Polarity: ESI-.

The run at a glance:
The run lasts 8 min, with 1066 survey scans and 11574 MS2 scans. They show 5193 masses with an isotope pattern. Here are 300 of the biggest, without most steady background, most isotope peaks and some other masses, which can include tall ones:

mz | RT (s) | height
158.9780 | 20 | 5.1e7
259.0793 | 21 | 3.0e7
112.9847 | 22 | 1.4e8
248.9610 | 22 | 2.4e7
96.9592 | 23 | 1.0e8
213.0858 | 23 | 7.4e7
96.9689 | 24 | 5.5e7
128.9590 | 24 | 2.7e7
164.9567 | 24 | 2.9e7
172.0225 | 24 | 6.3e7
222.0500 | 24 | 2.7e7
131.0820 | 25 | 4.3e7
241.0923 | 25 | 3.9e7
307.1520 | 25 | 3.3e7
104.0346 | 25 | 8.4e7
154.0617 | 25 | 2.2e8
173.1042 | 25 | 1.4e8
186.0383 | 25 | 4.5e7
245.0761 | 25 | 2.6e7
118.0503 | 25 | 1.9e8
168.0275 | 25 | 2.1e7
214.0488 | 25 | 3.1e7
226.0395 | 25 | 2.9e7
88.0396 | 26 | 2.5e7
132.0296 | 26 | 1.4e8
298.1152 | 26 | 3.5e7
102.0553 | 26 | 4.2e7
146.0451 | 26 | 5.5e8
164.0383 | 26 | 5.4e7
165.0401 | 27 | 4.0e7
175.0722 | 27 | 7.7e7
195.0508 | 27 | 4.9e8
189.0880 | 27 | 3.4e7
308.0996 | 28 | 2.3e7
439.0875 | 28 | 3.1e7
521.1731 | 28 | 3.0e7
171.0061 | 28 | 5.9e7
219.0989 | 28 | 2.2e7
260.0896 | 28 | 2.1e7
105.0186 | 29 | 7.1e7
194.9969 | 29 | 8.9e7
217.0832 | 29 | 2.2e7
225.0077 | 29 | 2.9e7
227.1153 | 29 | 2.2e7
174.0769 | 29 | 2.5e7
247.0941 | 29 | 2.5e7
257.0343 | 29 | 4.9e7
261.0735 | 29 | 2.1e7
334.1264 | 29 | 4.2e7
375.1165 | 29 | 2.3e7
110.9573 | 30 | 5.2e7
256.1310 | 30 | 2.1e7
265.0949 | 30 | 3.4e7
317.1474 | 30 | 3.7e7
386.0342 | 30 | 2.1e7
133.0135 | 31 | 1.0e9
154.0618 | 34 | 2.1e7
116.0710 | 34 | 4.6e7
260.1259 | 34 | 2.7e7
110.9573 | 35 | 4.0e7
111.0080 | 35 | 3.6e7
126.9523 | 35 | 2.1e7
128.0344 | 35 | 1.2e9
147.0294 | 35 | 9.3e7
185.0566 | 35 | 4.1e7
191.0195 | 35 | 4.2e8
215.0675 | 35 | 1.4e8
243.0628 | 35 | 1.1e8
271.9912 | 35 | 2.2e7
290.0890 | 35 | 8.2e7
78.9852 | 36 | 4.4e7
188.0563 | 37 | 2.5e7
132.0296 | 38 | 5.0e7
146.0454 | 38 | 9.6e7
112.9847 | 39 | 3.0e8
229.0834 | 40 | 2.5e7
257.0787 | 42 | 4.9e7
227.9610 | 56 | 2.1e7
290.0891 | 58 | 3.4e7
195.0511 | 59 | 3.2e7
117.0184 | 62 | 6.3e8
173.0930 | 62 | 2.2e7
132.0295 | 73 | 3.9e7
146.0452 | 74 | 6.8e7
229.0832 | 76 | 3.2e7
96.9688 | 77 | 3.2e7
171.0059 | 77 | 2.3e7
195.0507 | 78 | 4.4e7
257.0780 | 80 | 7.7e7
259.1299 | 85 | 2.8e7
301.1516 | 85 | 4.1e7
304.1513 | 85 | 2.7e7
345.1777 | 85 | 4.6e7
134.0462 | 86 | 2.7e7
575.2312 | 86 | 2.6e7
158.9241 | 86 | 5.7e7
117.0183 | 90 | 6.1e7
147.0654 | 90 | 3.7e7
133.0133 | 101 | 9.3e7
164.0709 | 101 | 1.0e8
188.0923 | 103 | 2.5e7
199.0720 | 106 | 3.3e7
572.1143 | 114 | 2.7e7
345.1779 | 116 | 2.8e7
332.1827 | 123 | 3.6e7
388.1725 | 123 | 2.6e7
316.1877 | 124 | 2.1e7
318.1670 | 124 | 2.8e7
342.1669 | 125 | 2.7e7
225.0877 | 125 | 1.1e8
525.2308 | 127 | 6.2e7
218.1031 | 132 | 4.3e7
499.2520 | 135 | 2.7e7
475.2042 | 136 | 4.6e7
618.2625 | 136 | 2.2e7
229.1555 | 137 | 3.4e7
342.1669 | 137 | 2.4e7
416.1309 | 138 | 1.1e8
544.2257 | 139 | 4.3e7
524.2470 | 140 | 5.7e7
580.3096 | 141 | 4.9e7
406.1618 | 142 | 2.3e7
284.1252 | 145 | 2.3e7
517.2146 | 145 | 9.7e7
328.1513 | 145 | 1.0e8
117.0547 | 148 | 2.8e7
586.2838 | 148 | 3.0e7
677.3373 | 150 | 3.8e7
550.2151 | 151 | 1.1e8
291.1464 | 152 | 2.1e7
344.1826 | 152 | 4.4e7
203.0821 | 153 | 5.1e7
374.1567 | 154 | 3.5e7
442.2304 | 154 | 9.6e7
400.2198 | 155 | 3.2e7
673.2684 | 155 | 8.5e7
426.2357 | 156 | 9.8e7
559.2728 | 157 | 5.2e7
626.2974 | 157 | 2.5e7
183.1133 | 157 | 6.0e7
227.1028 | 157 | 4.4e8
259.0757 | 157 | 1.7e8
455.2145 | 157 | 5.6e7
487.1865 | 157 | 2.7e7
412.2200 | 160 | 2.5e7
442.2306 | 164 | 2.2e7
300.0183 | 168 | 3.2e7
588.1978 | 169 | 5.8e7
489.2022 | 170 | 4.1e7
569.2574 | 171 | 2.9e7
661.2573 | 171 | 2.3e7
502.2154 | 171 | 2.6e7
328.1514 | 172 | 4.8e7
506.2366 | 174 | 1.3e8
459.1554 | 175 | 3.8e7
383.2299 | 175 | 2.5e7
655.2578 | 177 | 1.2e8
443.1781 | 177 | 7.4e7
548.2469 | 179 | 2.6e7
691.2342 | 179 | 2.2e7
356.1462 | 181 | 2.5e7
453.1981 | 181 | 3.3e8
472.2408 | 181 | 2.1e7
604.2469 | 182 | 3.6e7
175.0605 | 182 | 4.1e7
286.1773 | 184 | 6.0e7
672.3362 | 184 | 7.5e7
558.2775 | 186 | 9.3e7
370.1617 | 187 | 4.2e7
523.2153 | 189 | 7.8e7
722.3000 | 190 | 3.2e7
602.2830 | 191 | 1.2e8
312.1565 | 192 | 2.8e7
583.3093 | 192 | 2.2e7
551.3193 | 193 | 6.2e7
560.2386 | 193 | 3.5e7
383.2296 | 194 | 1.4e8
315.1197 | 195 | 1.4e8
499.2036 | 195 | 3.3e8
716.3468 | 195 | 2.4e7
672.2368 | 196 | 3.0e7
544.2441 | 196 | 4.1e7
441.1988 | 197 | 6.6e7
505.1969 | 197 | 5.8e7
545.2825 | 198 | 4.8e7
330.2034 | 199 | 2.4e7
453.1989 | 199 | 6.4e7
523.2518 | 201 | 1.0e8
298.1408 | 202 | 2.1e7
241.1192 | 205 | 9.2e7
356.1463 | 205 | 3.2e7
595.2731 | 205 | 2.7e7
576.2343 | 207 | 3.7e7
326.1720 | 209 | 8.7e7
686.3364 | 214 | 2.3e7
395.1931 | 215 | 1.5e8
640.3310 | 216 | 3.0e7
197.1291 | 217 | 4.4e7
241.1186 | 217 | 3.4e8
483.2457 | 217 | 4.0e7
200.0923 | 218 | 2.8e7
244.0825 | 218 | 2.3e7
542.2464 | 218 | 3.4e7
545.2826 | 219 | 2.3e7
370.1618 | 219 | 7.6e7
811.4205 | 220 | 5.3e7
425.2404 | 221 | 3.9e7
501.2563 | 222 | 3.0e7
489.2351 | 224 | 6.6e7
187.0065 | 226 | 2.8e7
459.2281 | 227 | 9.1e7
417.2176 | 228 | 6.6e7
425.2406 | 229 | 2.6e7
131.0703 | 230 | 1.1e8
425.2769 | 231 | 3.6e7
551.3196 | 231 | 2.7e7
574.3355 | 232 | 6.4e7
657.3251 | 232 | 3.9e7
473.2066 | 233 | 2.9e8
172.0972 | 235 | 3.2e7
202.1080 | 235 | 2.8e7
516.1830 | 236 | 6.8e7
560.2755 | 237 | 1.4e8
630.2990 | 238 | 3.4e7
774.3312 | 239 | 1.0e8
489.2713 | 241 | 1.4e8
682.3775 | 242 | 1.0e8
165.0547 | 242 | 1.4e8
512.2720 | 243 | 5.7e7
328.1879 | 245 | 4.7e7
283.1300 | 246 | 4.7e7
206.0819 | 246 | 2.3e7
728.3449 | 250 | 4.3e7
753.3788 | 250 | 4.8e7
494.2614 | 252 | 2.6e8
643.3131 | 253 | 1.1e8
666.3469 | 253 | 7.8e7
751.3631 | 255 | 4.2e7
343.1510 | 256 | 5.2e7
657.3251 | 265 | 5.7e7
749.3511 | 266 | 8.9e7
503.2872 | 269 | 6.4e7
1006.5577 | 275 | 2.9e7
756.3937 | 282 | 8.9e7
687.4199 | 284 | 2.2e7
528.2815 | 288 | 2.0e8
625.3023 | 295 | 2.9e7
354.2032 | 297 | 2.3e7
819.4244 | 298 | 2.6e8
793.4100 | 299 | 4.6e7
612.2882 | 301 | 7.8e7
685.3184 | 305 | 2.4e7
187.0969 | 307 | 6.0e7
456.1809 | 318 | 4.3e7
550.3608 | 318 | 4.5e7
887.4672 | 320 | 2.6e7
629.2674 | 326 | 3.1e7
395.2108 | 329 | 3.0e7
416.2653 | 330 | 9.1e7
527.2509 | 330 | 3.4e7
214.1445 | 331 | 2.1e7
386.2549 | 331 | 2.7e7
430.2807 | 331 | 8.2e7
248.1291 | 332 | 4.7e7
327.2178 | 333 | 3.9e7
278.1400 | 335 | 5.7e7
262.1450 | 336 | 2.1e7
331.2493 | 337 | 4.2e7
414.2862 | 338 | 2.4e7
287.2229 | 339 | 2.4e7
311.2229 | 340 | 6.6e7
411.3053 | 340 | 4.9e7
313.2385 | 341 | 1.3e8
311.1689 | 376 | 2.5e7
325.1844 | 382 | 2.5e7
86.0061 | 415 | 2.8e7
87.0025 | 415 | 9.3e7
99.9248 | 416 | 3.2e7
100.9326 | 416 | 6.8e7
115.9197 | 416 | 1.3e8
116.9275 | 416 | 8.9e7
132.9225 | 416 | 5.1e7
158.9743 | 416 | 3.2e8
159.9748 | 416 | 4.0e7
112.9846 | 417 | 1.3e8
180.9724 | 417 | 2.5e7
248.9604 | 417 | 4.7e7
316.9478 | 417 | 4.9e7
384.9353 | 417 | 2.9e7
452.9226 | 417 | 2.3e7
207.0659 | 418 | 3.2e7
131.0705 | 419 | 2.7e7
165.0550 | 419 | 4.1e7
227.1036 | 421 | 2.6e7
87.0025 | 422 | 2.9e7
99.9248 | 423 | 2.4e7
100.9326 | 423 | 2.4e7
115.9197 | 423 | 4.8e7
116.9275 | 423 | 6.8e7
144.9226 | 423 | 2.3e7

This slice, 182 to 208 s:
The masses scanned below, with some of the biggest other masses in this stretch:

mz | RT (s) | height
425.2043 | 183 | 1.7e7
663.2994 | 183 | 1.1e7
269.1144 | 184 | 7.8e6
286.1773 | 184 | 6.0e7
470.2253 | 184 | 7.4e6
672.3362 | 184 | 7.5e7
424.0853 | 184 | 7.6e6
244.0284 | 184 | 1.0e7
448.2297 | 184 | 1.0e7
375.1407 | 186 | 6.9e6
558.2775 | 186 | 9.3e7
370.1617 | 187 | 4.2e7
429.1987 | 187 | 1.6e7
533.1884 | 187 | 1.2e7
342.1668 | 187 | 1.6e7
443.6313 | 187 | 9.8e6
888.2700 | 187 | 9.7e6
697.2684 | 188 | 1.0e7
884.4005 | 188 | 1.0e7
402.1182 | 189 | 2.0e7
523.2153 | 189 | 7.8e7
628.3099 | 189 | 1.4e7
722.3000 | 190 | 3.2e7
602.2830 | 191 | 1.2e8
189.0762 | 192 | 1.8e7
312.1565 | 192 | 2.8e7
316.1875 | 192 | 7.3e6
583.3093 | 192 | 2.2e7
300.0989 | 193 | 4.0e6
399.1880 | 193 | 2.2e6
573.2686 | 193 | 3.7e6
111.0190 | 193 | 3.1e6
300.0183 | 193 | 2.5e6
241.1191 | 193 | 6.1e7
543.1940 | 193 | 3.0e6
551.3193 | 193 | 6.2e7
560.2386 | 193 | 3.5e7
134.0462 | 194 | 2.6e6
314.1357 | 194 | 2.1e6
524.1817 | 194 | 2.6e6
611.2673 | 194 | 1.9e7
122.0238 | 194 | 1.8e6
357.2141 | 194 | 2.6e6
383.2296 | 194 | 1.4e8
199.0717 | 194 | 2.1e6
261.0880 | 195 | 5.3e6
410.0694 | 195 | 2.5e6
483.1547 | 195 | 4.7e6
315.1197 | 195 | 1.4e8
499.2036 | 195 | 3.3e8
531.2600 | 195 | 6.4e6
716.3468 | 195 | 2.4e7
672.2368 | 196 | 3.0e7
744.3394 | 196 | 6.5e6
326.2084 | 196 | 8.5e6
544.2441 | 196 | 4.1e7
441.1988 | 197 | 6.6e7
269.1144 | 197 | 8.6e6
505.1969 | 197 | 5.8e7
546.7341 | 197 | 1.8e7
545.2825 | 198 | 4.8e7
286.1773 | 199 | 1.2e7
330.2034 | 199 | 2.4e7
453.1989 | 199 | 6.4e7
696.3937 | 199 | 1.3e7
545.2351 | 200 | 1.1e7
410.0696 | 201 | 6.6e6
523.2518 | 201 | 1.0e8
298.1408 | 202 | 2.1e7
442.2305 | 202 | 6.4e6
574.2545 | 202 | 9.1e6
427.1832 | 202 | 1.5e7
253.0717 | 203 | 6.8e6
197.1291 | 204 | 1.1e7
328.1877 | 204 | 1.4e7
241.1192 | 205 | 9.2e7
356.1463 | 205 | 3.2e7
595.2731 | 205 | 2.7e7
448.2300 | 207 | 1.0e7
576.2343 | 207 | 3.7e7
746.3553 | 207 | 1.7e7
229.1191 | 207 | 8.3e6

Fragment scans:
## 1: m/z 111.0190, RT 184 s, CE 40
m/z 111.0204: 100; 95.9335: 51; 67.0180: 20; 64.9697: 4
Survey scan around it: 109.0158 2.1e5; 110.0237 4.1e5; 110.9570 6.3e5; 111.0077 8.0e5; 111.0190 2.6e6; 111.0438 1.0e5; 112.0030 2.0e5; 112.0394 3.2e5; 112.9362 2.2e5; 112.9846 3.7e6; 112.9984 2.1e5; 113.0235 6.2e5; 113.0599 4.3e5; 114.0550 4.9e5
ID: Reads as inorganic or metal-containing ion. Confidence 0.80.

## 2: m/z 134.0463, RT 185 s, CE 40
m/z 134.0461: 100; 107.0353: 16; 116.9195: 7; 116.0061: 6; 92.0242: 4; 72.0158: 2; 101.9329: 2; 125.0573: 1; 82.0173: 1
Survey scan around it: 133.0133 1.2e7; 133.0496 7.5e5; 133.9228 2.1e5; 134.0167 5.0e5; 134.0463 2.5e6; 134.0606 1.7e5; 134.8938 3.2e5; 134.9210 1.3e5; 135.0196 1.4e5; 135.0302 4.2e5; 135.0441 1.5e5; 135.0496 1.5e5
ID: The ion is C4H8NO4-. May be an in-source fragment.

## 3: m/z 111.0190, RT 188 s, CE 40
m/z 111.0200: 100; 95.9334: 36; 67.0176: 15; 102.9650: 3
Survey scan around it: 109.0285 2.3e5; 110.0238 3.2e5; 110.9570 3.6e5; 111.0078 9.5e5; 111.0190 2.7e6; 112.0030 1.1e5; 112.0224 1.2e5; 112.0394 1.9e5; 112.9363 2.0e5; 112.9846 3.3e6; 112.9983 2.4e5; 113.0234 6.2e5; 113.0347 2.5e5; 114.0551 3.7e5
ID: Reads as inorganic or metal-containing ion. A better scan would help confirm this. Confidence 0.78.

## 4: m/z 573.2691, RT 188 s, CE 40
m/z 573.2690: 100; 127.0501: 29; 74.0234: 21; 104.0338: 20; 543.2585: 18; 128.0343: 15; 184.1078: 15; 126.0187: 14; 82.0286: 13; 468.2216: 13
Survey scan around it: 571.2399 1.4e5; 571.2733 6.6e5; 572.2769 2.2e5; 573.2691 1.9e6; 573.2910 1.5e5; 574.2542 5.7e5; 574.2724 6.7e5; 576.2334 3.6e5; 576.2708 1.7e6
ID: By mass alone: 128.0343 C5H6NO3-, 126.0187 C5H4NO3-, 104.0338 C3H6NO3-, 74.0234 C2H4NO2-. Commonly read as 74.0234 (glycinate), though other structures fit.

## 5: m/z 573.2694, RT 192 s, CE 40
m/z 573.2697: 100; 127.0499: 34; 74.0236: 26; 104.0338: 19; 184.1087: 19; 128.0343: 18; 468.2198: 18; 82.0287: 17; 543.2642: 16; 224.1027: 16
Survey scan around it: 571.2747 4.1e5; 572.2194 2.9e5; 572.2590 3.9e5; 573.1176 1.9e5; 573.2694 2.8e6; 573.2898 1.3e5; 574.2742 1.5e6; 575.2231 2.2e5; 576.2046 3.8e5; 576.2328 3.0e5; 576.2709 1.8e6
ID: By mass alone: 128.0343 C5H6NO3-, 104.0338 C3H6NO3-, 74.0236 C2H4NO2-. Commonly read as 74.0236 (glycinate), though other structures fit.

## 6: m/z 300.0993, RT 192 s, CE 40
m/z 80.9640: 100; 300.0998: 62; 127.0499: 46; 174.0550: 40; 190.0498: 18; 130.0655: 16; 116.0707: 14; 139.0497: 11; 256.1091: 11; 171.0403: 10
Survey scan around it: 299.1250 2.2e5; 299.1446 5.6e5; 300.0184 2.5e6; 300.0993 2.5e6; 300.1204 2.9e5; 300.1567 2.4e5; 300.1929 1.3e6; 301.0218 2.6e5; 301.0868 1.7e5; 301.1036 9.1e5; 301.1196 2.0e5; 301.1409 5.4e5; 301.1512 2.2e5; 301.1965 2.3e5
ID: By mass alone: 130.0655 C9H8N-, 116.0707 C5H10NO2-. The spectrum may be mixed.

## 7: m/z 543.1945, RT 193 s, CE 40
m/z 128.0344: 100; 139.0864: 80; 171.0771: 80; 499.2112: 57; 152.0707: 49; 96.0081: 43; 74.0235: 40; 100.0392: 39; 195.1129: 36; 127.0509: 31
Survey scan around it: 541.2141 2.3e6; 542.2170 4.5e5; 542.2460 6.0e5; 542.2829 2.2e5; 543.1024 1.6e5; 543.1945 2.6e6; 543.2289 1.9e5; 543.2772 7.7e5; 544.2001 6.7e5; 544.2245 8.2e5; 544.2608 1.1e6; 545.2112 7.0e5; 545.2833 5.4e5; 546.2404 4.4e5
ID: Candidate ion formulas, none certain: C22H31N4O12- 0.24. By mass alone: 128.0344 C5H6NO3-, 100.0392 C4H6NO2-, 96.0081 C4H2NO2-, 74.0235 C2H4NO2-. Commonly read as 74.0235 (glycinate), though other structures fit.

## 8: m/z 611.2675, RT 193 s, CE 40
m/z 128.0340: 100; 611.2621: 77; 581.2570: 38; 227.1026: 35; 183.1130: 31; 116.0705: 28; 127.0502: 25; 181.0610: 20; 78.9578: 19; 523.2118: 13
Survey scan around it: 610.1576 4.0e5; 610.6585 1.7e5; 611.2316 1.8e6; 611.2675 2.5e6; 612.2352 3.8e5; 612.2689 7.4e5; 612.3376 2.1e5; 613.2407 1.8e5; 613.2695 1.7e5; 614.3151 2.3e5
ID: By mass alone: 128.0340 C5H6NO3-, 116.0705 C5H10NO2-.

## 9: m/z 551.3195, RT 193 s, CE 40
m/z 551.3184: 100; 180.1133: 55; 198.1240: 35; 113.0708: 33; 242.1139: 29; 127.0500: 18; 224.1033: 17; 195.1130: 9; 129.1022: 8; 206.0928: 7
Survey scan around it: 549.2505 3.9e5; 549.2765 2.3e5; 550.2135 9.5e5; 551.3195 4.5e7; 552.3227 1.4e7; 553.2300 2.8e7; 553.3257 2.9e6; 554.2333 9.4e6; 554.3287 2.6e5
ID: Candidate ion formulas, none certain: C25H47N2O11- 0.10. By mass alone: 113.0708 C5H9N2O-.

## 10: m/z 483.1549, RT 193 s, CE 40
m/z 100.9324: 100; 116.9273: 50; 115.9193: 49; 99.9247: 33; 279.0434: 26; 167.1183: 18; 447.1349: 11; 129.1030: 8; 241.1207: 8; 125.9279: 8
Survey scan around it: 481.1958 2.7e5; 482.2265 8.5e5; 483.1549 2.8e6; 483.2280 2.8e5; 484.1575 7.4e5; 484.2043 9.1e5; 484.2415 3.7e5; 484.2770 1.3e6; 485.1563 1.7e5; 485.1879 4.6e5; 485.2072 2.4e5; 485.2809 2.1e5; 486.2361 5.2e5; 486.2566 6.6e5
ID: By mass alone: 129.1030 C6H13N2O-.

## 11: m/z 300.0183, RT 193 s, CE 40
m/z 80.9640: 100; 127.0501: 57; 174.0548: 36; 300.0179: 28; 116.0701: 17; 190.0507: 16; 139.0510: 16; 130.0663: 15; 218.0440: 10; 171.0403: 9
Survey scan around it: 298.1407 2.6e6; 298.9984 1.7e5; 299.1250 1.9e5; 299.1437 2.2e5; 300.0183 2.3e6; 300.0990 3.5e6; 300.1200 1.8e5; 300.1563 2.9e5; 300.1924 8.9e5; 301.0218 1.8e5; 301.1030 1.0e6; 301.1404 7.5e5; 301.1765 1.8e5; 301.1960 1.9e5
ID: C11H10NO7S-; most likely C11H11NO7S as [M-H]-. No structure assigned. Confidence 0.87. The spectrum may be mixed.
Annotated peaks:
- 80.9640 HO3S-
- 130.0663 C9H8N-
- 174.0548 C10H8NO2-
- 190.0507 C10H8NO3-
- 218.0440 C11H8NO4-
- 300.0179 C11H10NO7S- precursor

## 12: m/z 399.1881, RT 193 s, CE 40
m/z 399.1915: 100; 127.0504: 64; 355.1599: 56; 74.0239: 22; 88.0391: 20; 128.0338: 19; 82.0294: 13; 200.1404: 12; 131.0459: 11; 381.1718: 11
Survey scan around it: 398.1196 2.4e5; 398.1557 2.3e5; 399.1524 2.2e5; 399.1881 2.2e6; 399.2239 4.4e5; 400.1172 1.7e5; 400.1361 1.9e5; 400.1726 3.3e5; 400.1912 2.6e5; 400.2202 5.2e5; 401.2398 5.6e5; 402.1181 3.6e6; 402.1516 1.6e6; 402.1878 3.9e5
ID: Candidate ion formulas, none certain: C17H27N4O7- 0.23. By mass alone: 88.0391 C3H6NO2-, 82.0294 C4H4NO-, 74.0239 C2H4NO2-. Commonly read as 74.0239 (glycinate), though other structures fit.

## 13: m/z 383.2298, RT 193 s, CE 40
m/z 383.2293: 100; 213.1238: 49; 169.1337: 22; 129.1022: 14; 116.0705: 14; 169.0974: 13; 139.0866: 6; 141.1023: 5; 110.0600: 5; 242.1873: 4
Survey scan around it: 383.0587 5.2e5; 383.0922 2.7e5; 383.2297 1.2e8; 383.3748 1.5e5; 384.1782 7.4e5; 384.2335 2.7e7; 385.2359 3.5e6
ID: The ion is C18H31N4O5-. Confidence 0.99. Likely class: Polypeptides.
Annotated peaks:
- 110.0600 C6H8NO-
- 116.0705 C5H10NO2-
- 129.1022 C6H13N2O-
- 139.0866 C7H11N2O-
- 141.1023 C7H13N2O-
- 169.0974 C8H13N2O2-
- 169.1337 C9H17N2O-
- 213.1238 C10H17N2O3-
- 383.2293 C18H31N4O5- precursor

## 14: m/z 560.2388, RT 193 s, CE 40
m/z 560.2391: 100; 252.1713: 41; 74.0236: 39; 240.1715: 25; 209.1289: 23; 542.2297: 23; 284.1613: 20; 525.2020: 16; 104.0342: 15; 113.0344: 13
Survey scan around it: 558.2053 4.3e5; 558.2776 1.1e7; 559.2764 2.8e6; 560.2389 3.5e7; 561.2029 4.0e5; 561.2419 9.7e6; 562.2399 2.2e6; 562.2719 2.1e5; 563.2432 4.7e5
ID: Candidate ion formulas, none certain: C28H38N3O7S- 0.14. By mass alone: 104.0342 C3H6NO3-, 74.0236 C2H4NO2-. Commonly read as 74.0236 (glycinate), though other structures fit.

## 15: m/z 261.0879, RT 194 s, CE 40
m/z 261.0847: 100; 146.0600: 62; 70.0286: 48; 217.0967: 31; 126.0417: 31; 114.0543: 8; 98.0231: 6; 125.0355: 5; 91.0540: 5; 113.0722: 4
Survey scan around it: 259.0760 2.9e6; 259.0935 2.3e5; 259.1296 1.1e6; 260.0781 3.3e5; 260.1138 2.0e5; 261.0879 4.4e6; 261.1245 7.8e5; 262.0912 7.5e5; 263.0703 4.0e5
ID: Tentatively O=C(O)CC1NC(=O)C(Cc2ccccc2)NC1=O or a related isomer (C13H14N2O4, [M-H]-). Confidence 0.66. Likely class: Carboxylic acids and derivatives.
Annotated peaks:
- 70.0286 C3H4NO-
- 91.0540 C7H7-
- 98.0231 C4H4NO2-
- 113.0722 C5H9N2O-
- 114.0543 C5H8NO2-
- 125.0355 C5H5N2O2-
- 146.0600 C9H8NO-
- 217.0967 C12H13N2O2-
- 261.0847 C13H13N2O4- precursor

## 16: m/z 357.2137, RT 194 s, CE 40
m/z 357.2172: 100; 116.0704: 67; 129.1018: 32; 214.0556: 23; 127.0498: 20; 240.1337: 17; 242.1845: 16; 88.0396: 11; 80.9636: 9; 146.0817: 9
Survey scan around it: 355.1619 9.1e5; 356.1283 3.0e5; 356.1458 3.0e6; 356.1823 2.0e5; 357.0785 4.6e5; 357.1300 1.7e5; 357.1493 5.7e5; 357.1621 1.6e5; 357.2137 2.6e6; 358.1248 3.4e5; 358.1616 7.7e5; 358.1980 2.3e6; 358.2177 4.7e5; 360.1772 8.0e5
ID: By mass alone: 116.0704 C5H10NO2-, 88.0396 C3H6NO2-.

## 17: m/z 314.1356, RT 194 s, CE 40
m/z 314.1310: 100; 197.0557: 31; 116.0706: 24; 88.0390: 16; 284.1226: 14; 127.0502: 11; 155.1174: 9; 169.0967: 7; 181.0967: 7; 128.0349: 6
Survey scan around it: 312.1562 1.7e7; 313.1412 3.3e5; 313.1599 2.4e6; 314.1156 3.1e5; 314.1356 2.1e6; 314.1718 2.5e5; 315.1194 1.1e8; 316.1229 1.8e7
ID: Candidate ion formulas, none certain: C13H20N3O6- 0.70. Top candidate: [M-H]- of C13H21N3O6. If C13H20N3O6-: assigned ions: 284.1226 C12H18N3O5-, 197.0557 C8H9N2O4-, 181.0967 C9H13N2O2-, 169.0967 C8H13N2O2-, 155.1174 C8H15N2O-, 128.0349 C5H6NO3-, 127.0502 C5H7N2O2-, 116.0706 C5H10NO2-, 88.0390 C3H6NO2-. Precursor loses CH2O to 284.1226.

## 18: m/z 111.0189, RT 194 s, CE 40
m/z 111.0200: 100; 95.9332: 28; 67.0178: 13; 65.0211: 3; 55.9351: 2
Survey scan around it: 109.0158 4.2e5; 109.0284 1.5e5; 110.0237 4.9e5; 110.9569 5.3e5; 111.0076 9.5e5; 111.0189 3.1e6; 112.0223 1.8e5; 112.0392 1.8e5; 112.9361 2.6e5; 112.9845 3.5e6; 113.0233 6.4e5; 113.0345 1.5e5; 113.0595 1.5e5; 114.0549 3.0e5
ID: Reads as inorganic or metal-containing ion. A better scan would help confirm this. Confidence 0.78.

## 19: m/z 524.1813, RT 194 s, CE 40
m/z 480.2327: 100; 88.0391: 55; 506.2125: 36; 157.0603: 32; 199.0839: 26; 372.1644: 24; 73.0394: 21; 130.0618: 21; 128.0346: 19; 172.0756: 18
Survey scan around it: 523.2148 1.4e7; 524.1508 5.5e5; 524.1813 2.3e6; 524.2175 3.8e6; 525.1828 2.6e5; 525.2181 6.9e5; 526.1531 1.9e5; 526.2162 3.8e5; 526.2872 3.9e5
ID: By mass alone: 128.0346 C5H6NO3-, 88.0391 C3H6NO2-, 73.0394 C2H5N2O-. The spectrum may be mixed.

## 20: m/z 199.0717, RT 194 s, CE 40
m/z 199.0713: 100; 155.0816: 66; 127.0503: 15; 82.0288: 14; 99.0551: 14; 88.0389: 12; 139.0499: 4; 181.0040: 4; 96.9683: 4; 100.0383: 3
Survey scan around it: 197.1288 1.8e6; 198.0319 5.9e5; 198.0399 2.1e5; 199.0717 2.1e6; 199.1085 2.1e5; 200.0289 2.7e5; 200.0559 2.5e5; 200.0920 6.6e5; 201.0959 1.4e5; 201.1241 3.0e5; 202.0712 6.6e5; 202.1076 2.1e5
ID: The ion is C8H11N2O4-. Confidence 1.00.
Annotated peaks:
- 82.0288 C4H4NO-
- 88.0389 C3H6NO2-
- 99.0551 C4H7N2O-
- 100.0383 C4H6NO2-
- 127.0503 C5H7N2O2-
- 139.0499 C6H7N2O2-
- 155.0816 C7H11N2O2-
- 199.0713 C8H11N2O4- precursor

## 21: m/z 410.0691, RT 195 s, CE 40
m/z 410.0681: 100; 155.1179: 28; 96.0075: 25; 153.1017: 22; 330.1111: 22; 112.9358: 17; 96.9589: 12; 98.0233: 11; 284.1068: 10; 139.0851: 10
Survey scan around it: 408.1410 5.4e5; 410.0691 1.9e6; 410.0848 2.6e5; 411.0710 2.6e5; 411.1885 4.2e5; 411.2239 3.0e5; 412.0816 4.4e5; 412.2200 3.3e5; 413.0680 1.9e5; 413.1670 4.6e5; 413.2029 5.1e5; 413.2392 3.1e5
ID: Candidate ion formulas, none certain: C13H20N3O8S2- 0.19. Precursor loses SO3 to 330.1111.

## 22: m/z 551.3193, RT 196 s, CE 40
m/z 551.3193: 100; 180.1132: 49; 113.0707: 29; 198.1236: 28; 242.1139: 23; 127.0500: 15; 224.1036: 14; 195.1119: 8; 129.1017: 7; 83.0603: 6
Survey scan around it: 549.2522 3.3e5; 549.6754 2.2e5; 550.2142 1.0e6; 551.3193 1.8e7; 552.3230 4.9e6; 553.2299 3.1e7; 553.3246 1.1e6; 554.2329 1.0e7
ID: Candidate ion formulas, none certain: C25H47N2O11- 0.42; C26H43N6O7- 0.09. By mass alone: 113.0707 C5H9N2O-.

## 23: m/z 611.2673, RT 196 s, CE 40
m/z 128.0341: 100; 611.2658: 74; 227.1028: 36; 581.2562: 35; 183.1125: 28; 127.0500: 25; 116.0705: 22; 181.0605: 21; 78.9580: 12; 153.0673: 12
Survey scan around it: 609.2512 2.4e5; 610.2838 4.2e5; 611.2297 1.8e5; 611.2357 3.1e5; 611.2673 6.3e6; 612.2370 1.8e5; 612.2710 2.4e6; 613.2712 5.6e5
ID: Precursor loses CH2O to 581.2562. By mass alone: 128.0341 C5H6NO3-, 116.0705 C5H10NO2-.

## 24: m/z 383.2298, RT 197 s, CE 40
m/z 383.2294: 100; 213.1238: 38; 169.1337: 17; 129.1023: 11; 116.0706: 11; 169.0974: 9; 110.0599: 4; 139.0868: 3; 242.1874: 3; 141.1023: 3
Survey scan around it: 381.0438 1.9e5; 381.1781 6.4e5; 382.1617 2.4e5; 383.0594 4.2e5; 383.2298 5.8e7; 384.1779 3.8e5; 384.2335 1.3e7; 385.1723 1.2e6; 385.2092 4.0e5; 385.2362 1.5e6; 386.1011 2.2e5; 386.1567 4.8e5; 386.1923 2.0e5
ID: The ion is C18H31N4O5-. Confidence 0.99. Likely class: Polypeptides.
Annotated peaks:
- 110.0599 C6H8NO-
- 116.0706 C5H10NO2-
- 129.1023 C6H13N2O-
- 139.0868 C7H11N2O-
- 141.1023 C7H13N2O-
- 169.0974 C8H13N2O2-
- 169.1337 C9H17N2O-
- 213.1238 C10H17N2O3-
- 242.1874 C17H24N-
- 383.2294 C18H31N4O5- precursor

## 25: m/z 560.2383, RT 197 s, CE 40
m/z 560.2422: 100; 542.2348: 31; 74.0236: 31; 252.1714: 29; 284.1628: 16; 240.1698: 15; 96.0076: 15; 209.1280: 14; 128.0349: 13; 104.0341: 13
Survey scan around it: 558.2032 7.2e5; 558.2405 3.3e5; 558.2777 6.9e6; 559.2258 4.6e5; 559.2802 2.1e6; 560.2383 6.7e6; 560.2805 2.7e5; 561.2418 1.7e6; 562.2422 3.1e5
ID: By mass alone: 104.0341 C3H6NO3-, 74.0236 C2H4NO2-. Commonly read as 74.0236 (glycinate), though other structures fit.

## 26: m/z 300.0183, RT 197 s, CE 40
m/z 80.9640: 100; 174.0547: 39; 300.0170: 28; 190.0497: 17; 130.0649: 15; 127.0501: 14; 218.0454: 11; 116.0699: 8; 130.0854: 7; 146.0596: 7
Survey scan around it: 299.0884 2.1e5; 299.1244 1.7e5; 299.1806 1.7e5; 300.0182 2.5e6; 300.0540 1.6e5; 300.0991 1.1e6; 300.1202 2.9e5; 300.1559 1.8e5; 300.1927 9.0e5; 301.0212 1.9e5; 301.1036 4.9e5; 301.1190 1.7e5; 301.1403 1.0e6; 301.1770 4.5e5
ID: C11H10NO7S-; most likely C11H11NO7S as [M-H]-. No structure assigned. Confidence 0.92.
Annotated peaks:
- 80.9640 HO3S-
- 130.0649 C9H8N-
- 146.0596 C9H8NO-
- 174.0547 C10H8NO2-
- 190.0497 C10H8NO3-
- 218.0454 C11H8NO4-
- 300.0170 C11H10NO7S- precursor

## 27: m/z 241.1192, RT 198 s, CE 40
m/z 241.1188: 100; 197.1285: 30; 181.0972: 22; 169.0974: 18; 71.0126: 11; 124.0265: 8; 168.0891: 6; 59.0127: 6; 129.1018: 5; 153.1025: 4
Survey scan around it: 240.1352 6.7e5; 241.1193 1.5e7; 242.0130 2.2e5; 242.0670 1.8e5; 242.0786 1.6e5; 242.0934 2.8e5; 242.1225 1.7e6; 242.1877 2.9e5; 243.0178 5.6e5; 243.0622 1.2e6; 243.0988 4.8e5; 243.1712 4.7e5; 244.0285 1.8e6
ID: The ion is C11H17N2O4-. May be an in-source fragment. Confidence 1.00.
Annotated peaks:
- 59.0127 C2H3O2-
- 71.0126 C3H3O2-
- 129.1018 C6H13N2O-
- 153.1025 C8H13N2O-
- 169.0974 C8H13N2O2-
- 181.0972 C9H13N2O2-
- 197.1285 C10H17N2O2-
- 241.1188 C11H17N2O4- precursor

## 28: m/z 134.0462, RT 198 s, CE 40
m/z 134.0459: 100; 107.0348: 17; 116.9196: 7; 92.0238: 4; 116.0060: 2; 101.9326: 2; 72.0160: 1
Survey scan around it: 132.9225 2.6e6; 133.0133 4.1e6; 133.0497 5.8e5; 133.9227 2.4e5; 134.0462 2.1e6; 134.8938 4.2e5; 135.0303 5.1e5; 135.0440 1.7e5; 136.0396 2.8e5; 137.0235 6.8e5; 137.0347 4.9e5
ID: The ion is C4H8NO4-. May be an in-source fragment. Confidence 0.97.
Annotated peaks:
- 107.0348 C3H7O4-
- 134.0459 C4H8NO4- precursor

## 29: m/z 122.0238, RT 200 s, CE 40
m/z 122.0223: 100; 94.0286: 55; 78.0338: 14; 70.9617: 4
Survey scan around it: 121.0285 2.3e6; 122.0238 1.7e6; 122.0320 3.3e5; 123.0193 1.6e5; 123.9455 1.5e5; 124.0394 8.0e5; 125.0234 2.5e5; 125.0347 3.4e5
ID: C6H4NO2-; most likely C6H5NO2 as [M-H]-. No structure assigned. Confidence 0.93.
Annotated peaks:
- 78.0338 C5H4N-
- 94.0286 C5H4NO-
- 122.0223 C6H4NO2- precursor

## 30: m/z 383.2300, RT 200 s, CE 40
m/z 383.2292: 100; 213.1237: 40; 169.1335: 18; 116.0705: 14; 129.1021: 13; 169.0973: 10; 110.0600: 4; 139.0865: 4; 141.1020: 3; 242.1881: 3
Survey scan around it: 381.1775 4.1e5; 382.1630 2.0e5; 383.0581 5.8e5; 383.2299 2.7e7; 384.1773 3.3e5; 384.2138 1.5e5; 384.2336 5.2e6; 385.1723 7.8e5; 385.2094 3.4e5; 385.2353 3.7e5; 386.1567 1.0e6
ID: The ion is C18H31N4O5-. Confidence 0.99. Likely class: Polypeptides.
Annotated peaks:
- 110.0600 C6H8NO-
- 116.0705 C5H10NO2-
- 129.1021 C6H13N2O-
- 139.0865 C7H11N2O-
- 141.1020 C7H13N2O-
- 169.0973 C8H13N2O2-
- 169.1335 C9H17N2O-
- 213.1237 C10H17N2O3-
- 242.1881 C17H24N-
- 383.2292 C18H31N4O5- precursor

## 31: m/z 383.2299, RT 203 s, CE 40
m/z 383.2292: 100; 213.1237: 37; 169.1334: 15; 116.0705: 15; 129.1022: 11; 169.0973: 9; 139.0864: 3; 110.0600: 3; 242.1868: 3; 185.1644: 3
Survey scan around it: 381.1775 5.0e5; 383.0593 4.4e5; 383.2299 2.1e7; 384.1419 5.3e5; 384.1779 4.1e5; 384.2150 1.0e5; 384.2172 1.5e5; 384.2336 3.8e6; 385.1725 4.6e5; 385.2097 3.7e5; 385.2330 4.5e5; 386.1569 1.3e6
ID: The ion is C18H31N4O5-. Confidence 0.99. Likely class: Polypeptides.
Annotated peaks:
- 110.0600 C6H8NO-
- 116.0705 C5H10NO2-
- 129.1022 C6H13N2O-
- 139.0864 C7H11N2O-
- 169.0973 C8H13N2O2-
- 169.1334 C9H17N2O-
- 185.1644 C10H21N2O-
- 213.1237 C10H17N2O3-
- 383.2292 C18H31N4O5- precursor

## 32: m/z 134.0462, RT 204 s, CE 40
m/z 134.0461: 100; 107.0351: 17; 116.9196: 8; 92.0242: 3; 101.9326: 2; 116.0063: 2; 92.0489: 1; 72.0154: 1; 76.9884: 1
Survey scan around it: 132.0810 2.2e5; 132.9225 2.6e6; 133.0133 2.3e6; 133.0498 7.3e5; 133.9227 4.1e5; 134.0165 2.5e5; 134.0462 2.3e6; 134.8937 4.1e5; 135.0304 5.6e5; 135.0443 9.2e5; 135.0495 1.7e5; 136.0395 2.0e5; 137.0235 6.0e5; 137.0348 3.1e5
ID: The ion is C4H8NO4-. May be an in-source fragment. Confidence 0.97.
Annotated peaks:
- 107.0351 C3H7O4-
- 134.0461 C4H8NO4- precursor

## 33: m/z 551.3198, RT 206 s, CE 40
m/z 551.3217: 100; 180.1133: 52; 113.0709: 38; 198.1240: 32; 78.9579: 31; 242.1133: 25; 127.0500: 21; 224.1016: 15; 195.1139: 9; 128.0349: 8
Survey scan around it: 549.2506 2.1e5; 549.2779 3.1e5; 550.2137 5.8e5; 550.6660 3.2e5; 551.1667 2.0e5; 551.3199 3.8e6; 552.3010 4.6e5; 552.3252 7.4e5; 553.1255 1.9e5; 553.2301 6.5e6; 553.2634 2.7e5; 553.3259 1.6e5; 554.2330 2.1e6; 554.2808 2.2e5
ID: By mass alone: 113.0709 C5H9N2O-.

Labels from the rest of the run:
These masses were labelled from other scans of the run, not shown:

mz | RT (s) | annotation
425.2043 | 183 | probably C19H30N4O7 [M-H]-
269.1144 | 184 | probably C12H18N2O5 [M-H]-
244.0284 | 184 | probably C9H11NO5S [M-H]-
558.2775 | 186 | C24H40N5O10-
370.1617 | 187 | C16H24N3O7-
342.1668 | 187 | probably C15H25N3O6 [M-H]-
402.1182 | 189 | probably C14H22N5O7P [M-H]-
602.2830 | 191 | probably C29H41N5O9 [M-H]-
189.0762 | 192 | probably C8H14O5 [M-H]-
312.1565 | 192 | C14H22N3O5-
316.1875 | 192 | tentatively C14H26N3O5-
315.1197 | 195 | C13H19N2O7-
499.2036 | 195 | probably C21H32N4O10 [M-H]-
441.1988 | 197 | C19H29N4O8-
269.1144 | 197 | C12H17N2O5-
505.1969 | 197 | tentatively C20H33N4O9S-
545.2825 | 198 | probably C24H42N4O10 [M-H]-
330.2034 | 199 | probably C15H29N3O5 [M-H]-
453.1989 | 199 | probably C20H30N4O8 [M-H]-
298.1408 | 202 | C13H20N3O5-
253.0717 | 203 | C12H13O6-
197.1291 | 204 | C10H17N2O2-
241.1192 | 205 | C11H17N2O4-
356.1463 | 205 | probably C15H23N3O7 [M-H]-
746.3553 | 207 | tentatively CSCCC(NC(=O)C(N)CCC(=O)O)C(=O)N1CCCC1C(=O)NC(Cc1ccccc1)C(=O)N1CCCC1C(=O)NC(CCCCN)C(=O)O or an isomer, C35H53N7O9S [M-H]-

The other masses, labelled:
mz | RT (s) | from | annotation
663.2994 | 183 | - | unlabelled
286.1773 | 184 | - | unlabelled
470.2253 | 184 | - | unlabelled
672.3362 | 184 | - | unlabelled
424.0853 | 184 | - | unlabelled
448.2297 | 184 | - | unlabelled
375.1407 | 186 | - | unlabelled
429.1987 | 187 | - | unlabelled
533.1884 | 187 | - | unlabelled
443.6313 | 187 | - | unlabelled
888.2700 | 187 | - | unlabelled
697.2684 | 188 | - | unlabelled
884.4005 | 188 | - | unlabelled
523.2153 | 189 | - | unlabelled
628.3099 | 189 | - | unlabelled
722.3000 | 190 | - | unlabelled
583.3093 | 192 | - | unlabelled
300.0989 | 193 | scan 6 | unlabelled
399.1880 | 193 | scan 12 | unlabelled
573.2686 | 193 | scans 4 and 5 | unlabelled
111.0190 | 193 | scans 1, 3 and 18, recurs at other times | probably an inorganic or metal-containing ion (perhaps background, or a peak's tail)
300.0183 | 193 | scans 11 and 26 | probably C11H11NO7S [M-H]- (the spectrum may be mixed)
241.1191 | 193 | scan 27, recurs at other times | C11H17N2O4- (perhaps background, or a peak's tail)
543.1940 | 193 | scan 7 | unlabelled
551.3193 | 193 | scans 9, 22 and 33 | unlabelled
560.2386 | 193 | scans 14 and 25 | unlabelled
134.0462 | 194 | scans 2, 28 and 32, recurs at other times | probably C4H8NO4- (perhaps background, or a peak's tail)
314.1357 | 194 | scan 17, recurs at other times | unlabelled (perhaps background, or a peak's tail)
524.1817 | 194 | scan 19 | unlabelled
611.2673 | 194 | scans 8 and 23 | unlabelled
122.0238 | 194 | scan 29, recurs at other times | probably C6H5NO2 [M-H]- (perhaps background, or a peak's tail)
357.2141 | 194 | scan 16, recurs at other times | unlabelled (perhaps background, or a peak's tail)
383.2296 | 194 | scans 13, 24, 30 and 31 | C18H31N4O5-
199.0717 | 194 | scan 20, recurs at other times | C8H11N2O4- (perhaps background, or a peak's tail)
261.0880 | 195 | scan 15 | tentatively O=C(O)CC1NC(=O)C(Cc2ccccc2)NC1=O or an isomer, C13H14N2O4 [M-H]-
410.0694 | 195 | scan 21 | unlabelled
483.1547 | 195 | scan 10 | unlabelled
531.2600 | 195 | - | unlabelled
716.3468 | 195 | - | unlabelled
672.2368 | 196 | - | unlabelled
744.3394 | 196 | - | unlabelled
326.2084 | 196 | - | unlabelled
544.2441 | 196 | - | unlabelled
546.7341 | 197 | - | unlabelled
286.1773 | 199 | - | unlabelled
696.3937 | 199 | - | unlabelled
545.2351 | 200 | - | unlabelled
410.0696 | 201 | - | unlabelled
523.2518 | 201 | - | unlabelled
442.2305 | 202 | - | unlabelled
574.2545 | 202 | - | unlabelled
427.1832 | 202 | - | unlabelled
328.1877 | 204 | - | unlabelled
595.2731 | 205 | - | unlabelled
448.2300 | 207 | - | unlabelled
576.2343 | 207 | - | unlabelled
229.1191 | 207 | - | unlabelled